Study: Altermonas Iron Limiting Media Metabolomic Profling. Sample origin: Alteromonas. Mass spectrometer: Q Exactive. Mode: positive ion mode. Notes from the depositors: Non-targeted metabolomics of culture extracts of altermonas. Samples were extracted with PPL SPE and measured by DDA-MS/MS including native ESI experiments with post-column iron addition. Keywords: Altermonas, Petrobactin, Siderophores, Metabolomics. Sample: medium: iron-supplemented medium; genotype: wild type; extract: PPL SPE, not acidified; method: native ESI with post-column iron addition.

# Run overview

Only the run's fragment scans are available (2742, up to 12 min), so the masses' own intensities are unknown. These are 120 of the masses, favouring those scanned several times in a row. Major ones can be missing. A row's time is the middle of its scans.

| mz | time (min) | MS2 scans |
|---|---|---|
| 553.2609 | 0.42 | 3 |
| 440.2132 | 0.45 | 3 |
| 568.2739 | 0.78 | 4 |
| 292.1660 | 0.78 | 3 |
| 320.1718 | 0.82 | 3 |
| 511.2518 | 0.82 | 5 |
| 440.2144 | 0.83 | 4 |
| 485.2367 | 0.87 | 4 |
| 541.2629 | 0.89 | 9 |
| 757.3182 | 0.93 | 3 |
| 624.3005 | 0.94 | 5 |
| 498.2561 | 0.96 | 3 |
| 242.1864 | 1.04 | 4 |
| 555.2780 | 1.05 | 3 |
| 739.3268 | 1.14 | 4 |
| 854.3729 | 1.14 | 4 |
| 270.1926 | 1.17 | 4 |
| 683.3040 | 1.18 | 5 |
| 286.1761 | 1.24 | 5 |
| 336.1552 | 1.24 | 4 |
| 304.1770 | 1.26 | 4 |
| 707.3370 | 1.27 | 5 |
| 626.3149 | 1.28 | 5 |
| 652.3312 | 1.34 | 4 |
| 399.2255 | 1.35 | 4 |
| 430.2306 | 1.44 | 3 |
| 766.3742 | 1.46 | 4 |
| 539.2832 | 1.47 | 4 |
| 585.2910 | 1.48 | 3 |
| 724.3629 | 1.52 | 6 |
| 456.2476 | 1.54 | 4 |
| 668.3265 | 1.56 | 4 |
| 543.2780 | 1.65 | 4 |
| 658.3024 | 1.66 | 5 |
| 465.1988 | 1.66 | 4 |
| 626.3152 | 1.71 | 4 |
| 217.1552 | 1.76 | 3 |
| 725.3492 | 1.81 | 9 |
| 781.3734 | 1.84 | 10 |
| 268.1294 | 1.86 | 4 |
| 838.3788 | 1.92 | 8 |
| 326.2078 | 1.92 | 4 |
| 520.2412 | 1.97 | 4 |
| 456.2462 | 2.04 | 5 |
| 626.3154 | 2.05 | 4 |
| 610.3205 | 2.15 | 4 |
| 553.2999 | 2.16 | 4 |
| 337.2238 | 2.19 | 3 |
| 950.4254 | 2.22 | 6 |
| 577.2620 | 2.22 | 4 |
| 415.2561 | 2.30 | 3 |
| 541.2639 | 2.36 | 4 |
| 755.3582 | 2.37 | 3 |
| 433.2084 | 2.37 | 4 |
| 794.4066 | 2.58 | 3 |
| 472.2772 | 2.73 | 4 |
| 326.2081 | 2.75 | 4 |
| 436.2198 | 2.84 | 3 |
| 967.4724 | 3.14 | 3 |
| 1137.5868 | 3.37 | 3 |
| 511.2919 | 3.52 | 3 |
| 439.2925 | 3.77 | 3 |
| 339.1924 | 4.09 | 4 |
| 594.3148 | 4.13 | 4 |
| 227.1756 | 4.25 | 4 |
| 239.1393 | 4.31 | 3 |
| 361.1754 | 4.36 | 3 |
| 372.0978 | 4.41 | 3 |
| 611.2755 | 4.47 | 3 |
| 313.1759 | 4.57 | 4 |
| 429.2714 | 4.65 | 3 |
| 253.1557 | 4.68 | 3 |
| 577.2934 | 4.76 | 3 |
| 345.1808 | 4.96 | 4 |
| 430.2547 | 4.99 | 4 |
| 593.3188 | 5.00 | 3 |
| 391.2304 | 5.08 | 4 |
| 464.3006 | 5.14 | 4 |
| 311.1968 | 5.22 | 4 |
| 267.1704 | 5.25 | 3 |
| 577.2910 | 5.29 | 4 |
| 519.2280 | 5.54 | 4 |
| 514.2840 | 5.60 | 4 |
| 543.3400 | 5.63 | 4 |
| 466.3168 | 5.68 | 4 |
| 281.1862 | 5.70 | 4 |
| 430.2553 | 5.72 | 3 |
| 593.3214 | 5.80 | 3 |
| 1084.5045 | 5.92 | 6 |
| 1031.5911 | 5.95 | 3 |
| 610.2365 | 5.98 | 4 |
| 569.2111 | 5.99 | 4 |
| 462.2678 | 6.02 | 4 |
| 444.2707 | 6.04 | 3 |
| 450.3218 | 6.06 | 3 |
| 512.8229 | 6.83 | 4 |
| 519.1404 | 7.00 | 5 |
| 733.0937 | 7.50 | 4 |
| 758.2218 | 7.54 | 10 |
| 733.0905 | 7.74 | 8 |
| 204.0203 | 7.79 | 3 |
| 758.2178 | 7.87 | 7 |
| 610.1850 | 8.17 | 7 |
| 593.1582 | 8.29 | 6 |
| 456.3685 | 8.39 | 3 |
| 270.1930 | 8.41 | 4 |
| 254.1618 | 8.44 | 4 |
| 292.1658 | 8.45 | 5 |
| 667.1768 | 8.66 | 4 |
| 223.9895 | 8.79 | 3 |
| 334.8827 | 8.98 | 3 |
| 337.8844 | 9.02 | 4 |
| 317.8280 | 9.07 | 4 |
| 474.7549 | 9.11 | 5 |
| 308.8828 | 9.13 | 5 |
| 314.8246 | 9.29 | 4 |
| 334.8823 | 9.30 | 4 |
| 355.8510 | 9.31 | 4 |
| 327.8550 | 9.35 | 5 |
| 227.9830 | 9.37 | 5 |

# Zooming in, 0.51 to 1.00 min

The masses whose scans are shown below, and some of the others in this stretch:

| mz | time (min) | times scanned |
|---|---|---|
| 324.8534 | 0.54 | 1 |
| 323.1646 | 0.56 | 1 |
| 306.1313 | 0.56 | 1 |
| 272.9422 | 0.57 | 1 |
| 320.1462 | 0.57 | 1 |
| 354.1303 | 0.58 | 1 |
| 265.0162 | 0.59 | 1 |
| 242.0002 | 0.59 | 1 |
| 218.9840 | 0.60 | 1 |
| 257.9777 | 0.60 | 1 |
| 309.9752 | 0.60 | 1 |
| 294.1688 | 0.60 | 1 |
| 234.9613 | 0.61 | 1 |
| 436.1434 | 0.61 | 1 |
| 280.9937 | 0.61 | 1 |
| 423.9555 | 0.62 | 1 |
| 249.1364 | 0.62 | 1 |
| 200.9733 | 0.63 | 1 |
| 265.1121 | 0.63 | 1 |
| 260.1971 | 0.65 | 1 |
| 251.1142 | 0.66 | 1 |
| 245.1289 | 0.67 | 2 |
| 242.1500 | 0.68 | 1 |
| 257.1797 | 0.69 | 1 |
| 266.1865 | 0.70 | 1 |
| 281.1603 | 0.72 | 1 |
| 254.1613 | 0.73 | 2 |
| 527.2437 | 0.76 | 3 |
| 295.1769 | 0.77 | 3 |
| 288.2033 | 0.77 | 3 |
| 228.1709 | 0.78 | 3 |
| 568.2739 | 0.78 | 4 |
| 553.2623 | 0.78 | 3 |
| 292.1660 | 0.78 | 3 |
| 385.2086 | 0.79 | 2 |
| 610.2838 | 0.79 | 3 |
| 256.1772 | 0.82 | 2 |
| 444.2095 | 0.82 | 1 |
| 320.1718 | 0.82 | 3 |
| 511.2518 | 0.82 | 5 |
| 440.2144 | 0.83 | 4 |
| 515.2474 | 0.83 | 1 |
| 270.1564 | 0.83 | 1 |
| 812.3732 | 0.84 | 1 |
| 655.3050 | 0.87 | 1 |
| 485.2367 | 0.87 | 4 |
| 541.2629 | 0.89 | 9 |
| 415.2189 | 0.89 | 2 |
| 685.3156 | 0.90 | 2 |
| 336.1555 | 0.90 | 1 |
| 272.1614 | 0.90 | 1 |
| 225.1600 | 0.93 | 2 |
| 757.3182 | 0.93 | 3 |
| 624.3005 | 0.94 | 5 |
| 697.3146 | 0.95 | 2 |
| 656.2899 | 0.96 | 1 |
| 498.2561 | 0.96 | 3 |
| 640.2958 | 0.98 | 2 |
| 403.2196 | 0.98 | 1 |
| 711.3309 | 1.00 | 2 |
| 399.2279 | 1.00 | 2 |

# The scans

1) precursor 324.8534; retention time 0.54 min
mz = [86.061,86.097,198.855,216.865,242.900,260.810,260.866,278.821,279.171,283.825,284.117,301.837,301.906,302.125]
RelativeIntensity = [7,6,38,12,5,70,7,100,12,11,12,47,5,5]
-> Likely inorganic or metal-containing ion.

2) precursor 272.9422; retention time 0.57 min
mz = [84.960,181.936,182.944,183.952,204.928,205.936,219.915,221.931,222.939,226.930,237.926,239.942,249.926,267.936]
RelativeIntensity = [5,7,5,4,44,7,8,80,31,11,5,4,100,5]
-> Likely inorganic or metal-containing ion.

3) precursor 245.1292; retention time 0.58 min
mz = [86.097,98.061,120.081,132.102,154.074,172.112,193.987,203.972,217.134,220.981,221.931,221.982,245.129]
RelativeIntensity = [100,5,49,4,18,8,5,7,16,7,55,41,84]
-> [M+H]+ of C14H16N2O2; probably cyclo(L-Phe-D-Pro), O=C1NC(Cc2ccccc2)C(=O)N2CCCC12 or a near isomer.
Peaks: 86.097 = C5H12N+; 98.061 = C5H8NO+; 120.081 = C8H10N+; 154.074 = C7H10N2O2+•; 172.112 = C12H14N+; 217.134 = C13H17N2O+; 245.129 = precursor

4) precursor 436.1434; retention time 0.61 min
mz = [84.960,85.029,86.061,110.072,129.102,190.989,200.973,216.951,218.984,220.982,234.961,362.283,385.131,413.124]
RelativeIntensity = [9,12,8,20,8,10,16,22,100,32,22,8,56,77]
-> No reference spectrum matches. No confident formula. Small ions: 129.102 C6H13N2O+, 110.072 C5H8N3+, 86.061 C4H8NO+, 85.029 C4H5O2+. Commonly read as 110.072 (histidine immonium), though other structures fit.

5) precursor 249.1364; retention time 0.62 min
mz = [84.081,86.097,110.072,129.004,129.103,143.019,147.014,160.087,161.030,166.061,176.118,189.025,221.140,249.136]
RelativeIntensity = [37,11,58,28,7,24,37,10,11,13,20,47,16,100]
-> Ion C12H17N4O2+, likely [M+H]+ of C12H16N4O2; structure open.
Peaks: 84.081 = C5H10N+; 86.097 = C5H12N+; 110.072 = C5H8N3+; 129.103 = C6H13N2O+; 160.087 = C9H10N3+; 166.061 = C7H8N3O2+; 176.118 = C10H14N3+; 249.136 = precursor

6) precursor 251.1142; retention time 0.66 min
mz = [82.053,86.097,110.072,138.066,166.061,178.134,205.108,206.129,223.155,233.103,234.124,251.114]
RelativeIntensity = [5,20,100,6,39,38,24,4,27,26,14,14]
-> Ion C11H15N4O3+, likely [M+H]+ of C11H14N4O3; structure open. Class: Carboxylic acids and derivatives.
Peaks: 86.097 = C5H12N+; 110.072 = C5H8N3+; 138.066 = C6H8N3O+; 166.061 = C7H8N3O2+; 205.108 = C10H13N4O+; 233.103 = C11H13N4O2+; 251.114 = precursor

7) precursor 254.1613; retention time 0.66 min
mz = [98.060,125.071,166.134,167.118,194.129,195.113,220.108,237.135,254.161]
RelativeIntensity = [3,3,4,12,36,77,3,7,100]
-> Tentatively Verpacamide A, NC(N)=NCCCC1NC(=O)C2CCCN2C1=O or a related isomer (C11H19N5O2, [M+H]+).
Peaks: 125.071 = C6H9N2O+; 166.134 = C9H16N3+; 167.118 = C9H15N2O+; 194.129 = C10H16N3O+; 195.113 = C10H15N2O2+; 237.135 = C11H17N4O2+; 254.161 = precursor

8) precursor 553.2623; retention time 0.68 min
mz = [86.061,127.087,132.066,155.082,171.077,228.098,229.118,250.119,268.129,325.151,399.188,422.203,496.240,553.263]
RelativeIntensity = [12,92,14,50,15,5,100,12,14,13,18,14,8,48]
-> Tentatively NCC(=O)N1CCCC1C(=O)N1CC(O)CC1C(=O)NCC(=O)N1CCCC1C(=O)N1CC(O)CC1C(=O)O or a related isomer (C24H36N6O9, [M+H]+).
Peaks: 86.061 = C4H8NO+; 127.087 = C6H11N2O+; 132.066 = C5H10NO3+; 155.082 = C7H11N2O2+; 171.077 = C7H11N2O3+; 228.098 = C9H14N3O4+; 229.118 = C10H17N2O4+; 250.119 = C12H16N3O3+; 268.129 = C12H18N3O4+; 399.188 = C17H27N4O7+; 422.203 = C19H28N5O6+; 496.240 = C22H34N5O8+; 553.263 = precursor

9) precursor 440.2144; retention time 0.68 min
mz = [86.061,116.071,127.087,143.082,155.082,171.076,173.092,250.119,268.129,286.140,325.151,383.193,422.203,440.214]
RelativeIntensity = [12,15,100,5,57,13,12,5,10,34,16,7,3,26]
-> [M+H]+ of C19H29N5O7; probably NCC(=O)N1CCCC1C(=O)N1CC(O)CC1C(=O)NCC(=O)N1CCCC1C(=O)O or a near isomer.
Peaks: 86.061 = C4H8NO+; 116.071 = C5H10NO2+; 127.087 = C6H11N2O+; 143.082 = C6H11N2O2+; 155.082 = C7H11N2O2+; 171.076 = C7H11N2O3+; 173.092 = C7H13N2O3+; 250.119 = C12H16N3O3+; 268.129 = C12H18N3O4+; 286.140 = C12H20N3O5+; 325.151 = C14H21N4O5+; 383.193 = C17H27N4O6+; 440.214 = precursor

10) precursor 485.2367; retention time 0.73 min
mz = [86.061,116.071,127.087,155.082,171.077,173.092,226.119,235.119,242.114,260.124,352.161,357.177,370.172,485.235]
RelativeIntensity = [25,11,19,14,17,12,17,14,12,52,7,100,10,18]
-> Ion C20H33N6O8+, likely [M+H]+ of C20H32N6O8; structure open.
Peaks: 86.061 = C4H8NO+; 116.071 = C5H10NO2+; 127.087 = C6H11N2O+; 155.082 = C7H11N2O2+; 171.077 = C7H11N2O3+; 173.092 = C7H13N2O3+; 226.119 = C10H16N3O3+; 235.119 = C11H15N4O2+; 242.114 = C10H16N3O4+; 260.124 = C10H18N3O5+; 352.161 = C15H22N5O5+; 357.177 = C15H25N4O6+; 370.172 = C15H24N5O6+; 485.235 = precursor

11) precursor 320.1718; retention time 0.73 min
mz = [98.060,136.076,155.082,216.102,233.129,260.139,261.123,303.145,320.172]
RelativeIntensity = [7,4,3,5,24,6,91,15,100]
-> [M+H]+ of C15H21N5O3; probably N=C(N)NCCCC1NC(=O)C(Cc2ccc(O)cc2)NC1=O or a near isomer. Class: Carboxylic acids and derivatives.
Peaks: 98.060 = C5H8NO+; 136.076 = C8H10NO+; 216.102 = C13H14NO2+; 233.129 = C13H17N2O2+; 260.139 = C14H18N3O2+; 261.123 = C14H17N2O3+; 303.145 = C15H19N4O3+; 320.172 = precursor

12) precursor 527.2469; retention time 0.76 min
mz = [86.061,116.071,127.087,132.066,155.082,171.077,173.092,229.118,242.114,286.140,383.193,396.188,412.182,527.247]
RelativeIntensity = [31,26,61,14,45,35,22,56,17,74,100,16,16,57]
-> Best ion formula, uncertain: C22H35N6O9+. This scan alone may not settle the call.
Peaks: 86.061 = C4H8NO+; 116.071 = C5H10NO2+; 127.087 = C6H11N2O+; 132.066 = C5H10NO3+; 155.082 = C7H11N2O2+; 171.077 = C7H11N2O3+; 173.092 = C7H13N2O3+; 229.118 = C10H17N2O4+; 242.114 = C10H16N3O4+; 286.140 = C12H20N3O5+; 383.193 = C17H27N4O6+; 396.188 = C17H26N5O6+; 412.182 = C17H26N5O7+; 527.247 = precursor

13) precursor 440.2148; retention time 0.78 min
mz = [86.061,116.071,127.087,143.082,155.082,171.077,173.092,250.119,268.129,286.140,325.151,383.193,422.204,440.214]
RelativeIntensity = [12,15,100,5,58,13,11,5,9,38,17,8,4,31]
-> [M+H]+ of C19H29N5O7; probably NCC(=O)N1CCCC1C(=O)N1CC(O)CC1C(=O)NCC(=O)N1CCCC1C(=O)O or a near isomer.
Peaks: 86.061 = C4H8NO+; 116.071 = C5H10NO2+; 127.087 = C6H11N2O+; 143.082 = C6H11N2O2+; 155.082 = C7H11N2O2+; 171.077 = C7H11N2O3+; 173.092 = C7H13N2O3+; 250.119 = C12H16N3O3+; 268.129 = C12H18N3O4+; 286.140 = C12H20N3O5+; 325.151 = C14H21N4O5+; 383.193 = C17H27N4O6+; 440.214 = precursor

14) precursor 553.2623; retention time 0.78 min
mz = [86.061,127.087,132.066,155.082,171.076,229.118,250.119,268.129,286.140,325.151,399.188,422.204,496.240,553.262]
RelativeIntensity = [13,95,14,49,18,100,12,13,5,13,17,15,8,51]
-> Tentatively NCC(=O)N1CCCC1C(=O)N1CC(O)CC1C(=O)NCC(=O)N1CCCC1C(=O)N1CC(O)CC1C(=O)O or a related isomer (C24H36N6O9, [M+H]+). Class: Carboxylic acids and derivatives.
Peaks: 86.061 = C4H8NO+; 127.087 = C6H11N2O+; 132.066 = C5H10NO3+; 155.082 = C7H11N2O2+; 171.076 = C7H11N2O3+; 229.118 = C10H17N2O4+; 250.119 = C12H16N3O3+; 268.129 = C12H18N3O4+; 286.140 = C12H20N3O5+; 399.188 = C17H27N4O7+; 422.204 = C19H28N5O6+; 496.240 = C22H34N5O8+; 553.262 = precursor

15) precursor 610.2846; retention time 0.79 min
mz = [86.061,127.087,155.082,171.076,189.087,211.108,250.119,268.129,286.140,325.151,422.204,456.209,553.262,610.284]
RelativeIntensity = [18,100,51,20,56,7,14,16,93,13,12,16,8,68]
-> Tentatively NCC(=O)N1CCCC1C(=O)N1CC(O)CC1C(=O)NCC(=O)N1CCCC1C(=O)N1CC(O)CC1C(=O)NCC(=O)O or a related isomer (C26H39N7O10, [M+H]+).
Peaks: 86.061 = C4H8NO+; 127.087 = C6H11N2O+; 155.082 = C7H11N2O2+; 171.076 = C7H11N2O3+; 189.087 = C7H13N2O4+; 211.108 = C10H15N2O3+; 250.119 = C12H16N3O3+; 268.129 = C12H18N3O4+; 286.140 = C12H20N3O5+; 456.209 = C19H30N5O8+; 553.262 = C24H37N6O9+; 610.284 = precursor

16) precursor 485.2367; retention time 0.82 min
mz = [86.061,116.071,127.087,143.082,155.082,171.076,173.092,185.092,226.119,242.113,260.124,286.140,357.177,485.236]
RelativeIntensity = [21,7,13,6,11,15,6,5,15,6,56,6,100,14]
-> Ion C20H33N6O8+, likely [M+H]+ of C20H32N6O8; structure open.
Peaks: 86.061 = C4H8NO+; 116.071 = C5H10NO2+; 127.087 = C6H11N2O+; 143.082 = C6H11N2O2+; 155.082 = C7H11N2O2+; 171.076 = C7H11N2O3+; 173.092 = C7H13N2O3+; 185.092 = C8H13N2O3+; 226.119 = C10H16N3O3+; 242.113 = C10H16N3O4+; 260.124 = C10H18N3O5+; 286.140 = C12H20N3O5+; 357.177 = C15H25N4O6+; 485.236 = precursor

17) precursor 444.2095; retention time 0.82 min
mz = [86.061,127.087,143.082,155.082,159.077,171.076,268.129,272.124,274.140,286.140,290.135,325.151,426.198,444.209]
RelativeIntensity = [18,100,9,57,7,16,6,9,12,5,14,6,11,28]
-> Ion C18H30N5O8+, likely [M+H]+ of C18H29N5O8; structure open.
Peaks: 86.061 = C4H8NO+; 127.087 = C6H11N2O+; 143.082 = C6H11N2O2+; 155.082 = C7H11N2O2+; 159.077 = C6H11N2O3+; 171.076 = C7H11N2O3+; 268.129 = C12H18N3O4+; 272.124 = C11H18N3O5+; 274.140 = C11H20N3O5+; 286.140 = C12H20N3O5+; 290.135 = C11H20N3O6+; 325.151 = C14H21N4O5+; 426.198 = C18H28N5O7+; 444.209 = precursor

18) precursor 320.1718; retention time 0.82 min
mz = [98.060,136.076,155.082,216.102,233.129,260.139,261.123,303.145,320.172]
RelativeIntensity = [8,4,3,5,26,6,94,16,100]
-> [M+H]+ of C15H21N5O3; probably N=C(N)NCCCC1NC(=O)C(Cc2ccc(O)cc2)NC1=O or a near isomer.
Peaks: 98.060 = C5H8NO+; 136.076 = C8H10NO+; 216.102 = C13H14NO2+; 233.129 = C13H17N2O2+; 260.139 = C14H18N3O2+; 261.123 = C14H17N2O3+; 303.145 = C15H19N4O3+; 320.172 = precursor

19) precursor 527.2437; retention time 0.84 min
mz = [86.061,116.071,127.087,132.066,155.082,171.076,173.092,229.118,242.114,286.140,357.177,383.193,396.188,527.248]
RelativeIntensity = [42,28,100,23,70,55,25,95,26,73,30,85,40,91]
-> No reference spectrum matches. No confident formula. Small ions: 173.092 C7H13N2O3+, 171.076 C7H11N2O3+, 155.082 C7H11N2O2+, 132.066 C5H10NO3+, 127.087 C6H11N2O+, 116.071 C5H10NO2+, 86.061 C4H8NO+.

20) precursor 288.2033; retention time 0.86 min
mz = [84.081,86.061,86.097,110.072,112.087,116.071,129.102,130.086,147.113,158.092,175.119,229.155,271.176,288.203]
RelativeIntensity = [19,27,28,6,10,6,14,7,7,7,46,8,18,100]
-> Ion C12H26N5O3+, likely [M+H]+ of C12H25N5O3; structure open. Class: Carboxylic acids and derivatives.
Peaks: 84.081 = C5H10N+; 86.061 = C4H8NO+; 86.097 = C5H12N+; 110.072 = C5H8N3+; 112.087 = C5H10N3+; 116.071 = C5H10NO2+; 129.102 = C6H13N2O+; 130.086 = C6H12NO2+; 147.113 = C6H15N2O2+; 158.092 = C6H12N3O2+; 175.119 = C6H15N4O2+; 229.155 = C11H21N2O3+; 271.176 = C12H23N4O3+; 288.203 = precursor
Ranked candidates for C12H25N5O3 [M+H]+: LR dipeptide, CC(C)CC(N)C(=O)NC(CCCN=C(N)N)C(=O)O (0.24); isoleucylarginine, CCC(C)C(N)C(=O)NC(CCCN=C(N)N)C(=O)O (0.13); not listed (0.63)

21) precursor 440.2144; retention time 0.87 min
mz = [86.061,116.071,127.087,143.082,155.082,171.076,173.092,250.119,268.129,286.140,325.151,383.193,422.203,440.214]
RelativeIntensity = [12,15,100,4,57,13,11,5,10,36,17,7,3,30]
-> [M+H]+ of C19H29N5O7; probably NCC(=O)N1CCCC1C(=O)N1CC(O)CC1C(=O)NCC(=O)N1CCCC1C(=O)O or a near isomer.
Peaks: 86.061 = C4H8NO+; 116.071 = C5H10NO2+; 127.087 = C6H11N2O+; 143.082 = C6H11N2O2+; 155.082 = C7H11N2O2+; 171.076 = C7H11N2O3+; 173.092 = C7H13N2O3+; 250.119 = C12H16N3O3+; 268.129 = C12H18N3O4+; 286.140 = C12H20N3O5+; 325.151 = C14H21N4O5+; 383.193 = C17H27N4O6+; 440.214 = precursor

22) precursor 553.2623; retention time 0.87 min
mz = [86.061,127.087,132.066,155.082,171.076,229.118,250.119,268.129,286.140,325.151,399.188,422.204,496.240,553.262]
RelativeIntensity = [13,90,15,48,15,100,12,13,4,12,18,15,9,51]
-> Tentatively NCC(=O)N1CCCC1C(=O)N1CC(O)CC1C(=O)NCC(=O)N1CCCC1C(=O)N1CC(O)CC1C(=O)O or a related isomer (C24H36N6O9, [M+H]+). Class: Carboxylic acids and derivatives.
Peaks: 86.061 = C4H8NO+; 127.087 = C6H11N2O+; 132.066 = C5H10NO3+; 155.082 = C7H11N2O2+; 171.076 = C7H11N2O3+; 229.118 = C10H17N2O4+; 250.119 = C12H16N3O3+; 268.129 = C12H18N3O4+; 286.140 = C12H20N3O5+; 399.188 = C17H27N4O7+; 422.204 = C19H28N5O6+; 496.240 = C22H34N5O8+; 553.262 = precursor

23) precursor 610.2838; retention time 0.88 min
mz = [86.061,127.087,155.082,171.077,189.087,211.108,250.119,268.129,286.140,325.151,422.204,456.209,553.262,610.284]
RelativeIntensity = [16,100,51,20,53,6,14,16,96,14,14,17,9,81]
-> Tentatively NCC(=O)N1CCCC1C(=O)N1CC(O)CC1C(=O)NCC(=O)N1CCCC1C(=O)N1CC(O)CC1C(=O)NCC(=O)O or a related isomer (C26H39N7O10, [M+H]+).
Peaks: 86.061 = C4H8NO+; 127.087 = C6H11N2O+; 155.082 = C7H11N2O2+; 171.077 = C7H11N2O3+; 189.087 = C7H13N2O4+; 211.108 = C10H15N2O3+; 250.119 = C12H16N3O3+; 268.129 = C12H18N3O4+; 286.140 = C12H20N3O5+; 456.209 = C19H30N5O8+; 553.262 = C24H37N6O9+; 610.284 = precursor

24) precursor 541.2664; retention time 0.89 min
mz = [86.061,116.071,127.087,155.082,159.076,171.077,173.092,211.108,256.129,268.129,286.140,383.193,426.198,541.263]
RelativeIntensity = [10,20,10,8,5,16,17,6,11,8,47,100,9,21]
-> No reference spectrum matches. Candidate ion formulas, none certain: C28H37N4O7+, score 0.28. Small ions: 173.092 C7H13N2O3+, 171.077 C7H11N2O3+, 155.082 C7H11N2O2+, 127.087 C6H11N2O+, 116.071 C5H10NO2+, 86.061 C4H8NO+.

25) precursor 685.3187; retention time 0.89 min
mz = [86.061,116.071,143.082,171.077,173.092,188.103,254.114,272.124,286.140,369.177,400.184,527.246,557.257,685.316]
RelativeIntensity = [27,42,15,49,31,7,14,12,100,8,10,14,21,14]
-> Best ion formula, uncertain: C28H45N8O12+. This scan alone may not settle the call.
Peaks: 86.061 = C4H8NO+; 116.071 = C5H10NO2+; 143.082 = C6H11N2O2+; 171.077 = C7H11N2O3+; 173.092 = C7H13N2O3+; 188.103 = C7H14N3O3+; 254.114 = C11H16N3O4+; 272.124 = C11H18N3O5+; 286.140 = C12H20N3O5+; 400.184 = C16H26N5O7+; 527.246 = C22H35N6O9+; 557.257 = C23H37N6O10+; 685.316 = precursor

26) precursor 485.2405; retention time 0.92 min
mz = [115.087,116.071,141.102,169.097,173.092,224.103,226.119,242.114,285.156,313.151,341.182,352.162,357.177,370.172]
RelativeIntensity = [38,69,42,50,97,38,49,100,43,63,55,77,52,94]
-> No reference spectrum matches. No confident formula. Small ions: 173.092 C7H13N2O3+, 169.097 C8H13N2O2+, 141.102 C7H13N2O+, 116.071 C5H10NO2+, 115.087 C5H11N2O+.

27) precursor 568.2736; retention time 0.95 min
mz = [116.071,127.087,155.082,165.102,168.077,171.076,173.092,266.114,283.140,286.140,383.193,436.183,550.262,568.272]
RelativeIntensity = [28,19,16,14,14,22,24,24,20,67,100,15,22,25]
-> Ion C24H38N7O9+, likely [M+H]+ of C24H37N7O9; structure open. This scan alone may not settle the call.
Peaks: 116.071 = C5H10NO2+; 127.087 = C6H11N2O+; 155.082 = C7H11N2O2+; 165.102 = C9H13N2O+; 168.077 = C7H10N3O2+; 171.076 = C7H11N2O3+; 173.092 = C7H13N2O3+; 266.114 = C12H16N3O4+; 283.140 = C12H19N4O4+; 286.140 = C12H20N3O5+; 383.193 = C17H27N4O6+; 436.183 = C19H26N5O7+; 550.262 = C24H36N7O8+; 568.272 = precursor
Ranked candidates for C24H37N7O9 [M+H]+: CC(NC(=O)C1CCCN1C(=O)CN)C(=O)NCC(=O)N1CCCC1C(=O)N1CC(O)CC1C(=O)NCC(=O)O (0.15); not listed (0.85)

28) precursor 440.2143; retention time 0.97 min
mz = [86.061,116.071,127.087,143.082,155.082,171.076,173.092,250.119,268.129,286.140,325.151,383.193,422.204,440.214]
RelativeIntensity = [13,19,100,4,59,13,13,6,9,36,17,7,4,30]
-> [M+H]+ of C19H29N5O7; probably NCC(=O)N1CCCC1C(=O)N1CC(O)CC1C(=O)NCC(=O)N1CCCC1C(=O)O or a near isomer.
Peaks: 86.061 = C4H8NO+; 116.071 = C5H10NO2+; 127.087 = C6H11N2O+; 143.082 = C6H11N2O2+; 155.082 = C7H11N2O2+; 171.076 = C7H11N2O3+; 173.092 = C7H13N2O3+; 250.119 = C12H16N3O3+; 268.129 = C12H18N3O4+; 286.140 = C12H20N3O5+; 325.151 = C14H21N4O5+; 383.193 = C17H27N4O6+; 422.204 = C19H28N5O6+; 440.214 = precursor

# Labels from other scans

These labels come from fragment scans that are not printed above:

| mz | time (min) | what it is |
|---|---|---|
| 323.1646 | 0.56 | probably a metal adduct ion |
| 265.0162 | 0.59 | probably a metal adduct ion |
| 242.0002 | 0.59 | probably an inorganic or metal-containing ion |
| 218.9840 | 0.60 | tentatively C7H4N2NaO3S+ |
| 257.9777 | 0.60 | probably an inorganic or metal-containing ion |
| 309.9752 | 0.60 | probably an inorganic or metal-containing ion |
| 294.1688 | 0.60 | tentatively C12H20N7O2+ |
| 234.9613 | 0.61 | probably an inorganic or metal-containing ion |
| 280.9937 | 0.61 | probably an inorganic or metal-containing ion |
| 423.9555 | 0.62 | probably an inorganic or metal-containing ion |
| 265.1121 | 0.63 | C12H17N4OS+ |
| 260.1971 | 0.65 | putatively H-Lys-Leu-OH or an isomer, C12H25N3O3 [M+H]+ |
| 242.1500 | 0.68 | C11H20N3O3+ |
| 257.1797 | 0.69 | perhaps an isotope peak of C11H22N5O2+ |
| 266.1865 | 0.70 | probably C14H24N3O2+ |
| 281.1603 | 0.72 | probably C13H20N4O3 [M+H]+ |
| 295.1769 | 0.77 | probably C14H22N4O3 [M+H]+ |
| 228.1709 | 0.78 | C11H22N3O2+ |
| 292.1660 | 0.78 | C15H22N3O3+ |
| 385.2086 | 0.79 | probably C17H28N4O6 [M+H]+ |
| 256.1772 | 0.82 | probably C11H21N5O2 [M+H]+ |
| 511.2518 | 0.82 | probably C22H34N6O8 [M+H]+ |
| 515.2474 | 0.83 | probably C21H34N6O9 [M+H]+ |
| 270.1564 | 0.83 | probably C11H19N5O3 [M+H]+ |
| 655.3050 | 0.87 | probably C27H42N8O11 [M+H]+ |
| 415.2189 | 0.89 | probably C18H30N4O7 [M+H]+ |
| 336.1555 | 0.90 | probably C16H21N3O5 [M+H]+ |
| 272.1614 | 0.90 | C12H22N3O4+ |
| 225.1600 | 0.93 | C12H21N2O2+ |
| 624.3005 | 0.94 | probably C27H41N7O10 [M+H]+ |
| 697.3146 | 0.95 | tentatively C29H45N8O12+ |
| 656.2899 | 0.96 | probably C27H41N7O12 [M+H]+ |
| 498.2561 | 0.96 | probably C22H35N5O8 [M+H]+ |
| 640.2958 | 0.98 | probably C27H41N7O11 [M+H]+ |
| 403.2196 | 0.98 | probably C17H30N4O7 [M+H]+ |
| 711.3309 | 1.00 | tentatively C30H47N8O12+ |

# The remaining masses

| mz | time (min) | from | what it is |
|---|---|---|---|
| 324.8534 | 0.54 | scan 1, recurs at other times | probably an inorganic or metal-containing ion (perhaps background, or a peak's tail) |
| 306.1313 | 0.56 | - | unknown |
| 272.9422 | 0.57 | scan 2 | probably an inorganic or metal-containing ion |
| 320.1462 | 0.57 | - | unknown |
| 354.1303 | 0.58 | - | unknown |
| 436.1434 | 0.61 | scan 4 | unknown |
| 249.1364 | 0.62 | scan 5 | probably C12H16N4O2 [M+H]+ |
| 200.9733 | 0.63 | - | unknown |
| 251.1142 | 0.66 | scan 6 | probably C11H14N4O3 [M+H]+ |
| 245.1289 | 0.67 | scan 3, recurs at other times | likely cyclo(L-Phe-D-Pro) or an isomer, C14H16N2O2 [M+H]+ (perhaps background, or a peak's tail) |
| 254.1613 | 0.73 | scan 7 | tentatively Verpacamide A or an isomer, C11H19N5O2 [M+H]+ |
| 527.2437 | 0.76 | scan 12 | tentatively C22H35N6O9+ |
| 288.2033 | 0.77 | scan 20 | probably C12H25N5O3 [M+H]+ |
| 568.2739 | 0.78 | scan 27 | probably C24H37N7O9 [M+H]+ |
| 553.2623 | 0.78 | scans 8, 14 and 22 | tentatively NCC(=O)N1CCCC1C(=O)N1CC(O)CC1C(=O)NCC(=O)N1CCCC1C(=O)N1CC(O)CC1C(=O)O or an isomer, C24H36N6O9 [M+H]+ |
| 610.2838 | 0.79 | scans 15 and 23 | tentatively NCC(=O)N1CCCC1C(=O)N1CC(O)CC1C(=O)NCC(=O)N1CCCC1C(=O)N1CC(O)CC1C(=O)NCC(=O)O or an isomer, C26H39N7O10 [M+H]+ |
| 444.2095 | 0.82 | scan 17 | probably C18H29N5O8 [M+H]+ |
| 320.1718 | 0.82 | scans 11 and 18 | likely N=C(N)NCCCC1NC(=O)C(Cc2ccc(O)cc2)NC1=O or an isomer, C15H21N5O3 [M+H]+ |
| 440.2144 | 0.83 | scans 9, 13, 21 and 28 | likely NCC(=O)N1CCCC1C(=O)N1CC(O)CC1C(=O)NCC(=O)N1CCCC1C(=O)O or an isomer, C19H29N5O7 [M+H]+ |
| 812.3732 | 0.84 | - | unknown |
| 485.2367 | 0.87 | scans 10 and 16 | probably C20H32N6O8 [M+H]+ |
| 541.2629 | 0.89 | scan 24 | unknown |
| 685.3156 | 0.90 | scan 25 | tentatively C28H45N8O12+ |
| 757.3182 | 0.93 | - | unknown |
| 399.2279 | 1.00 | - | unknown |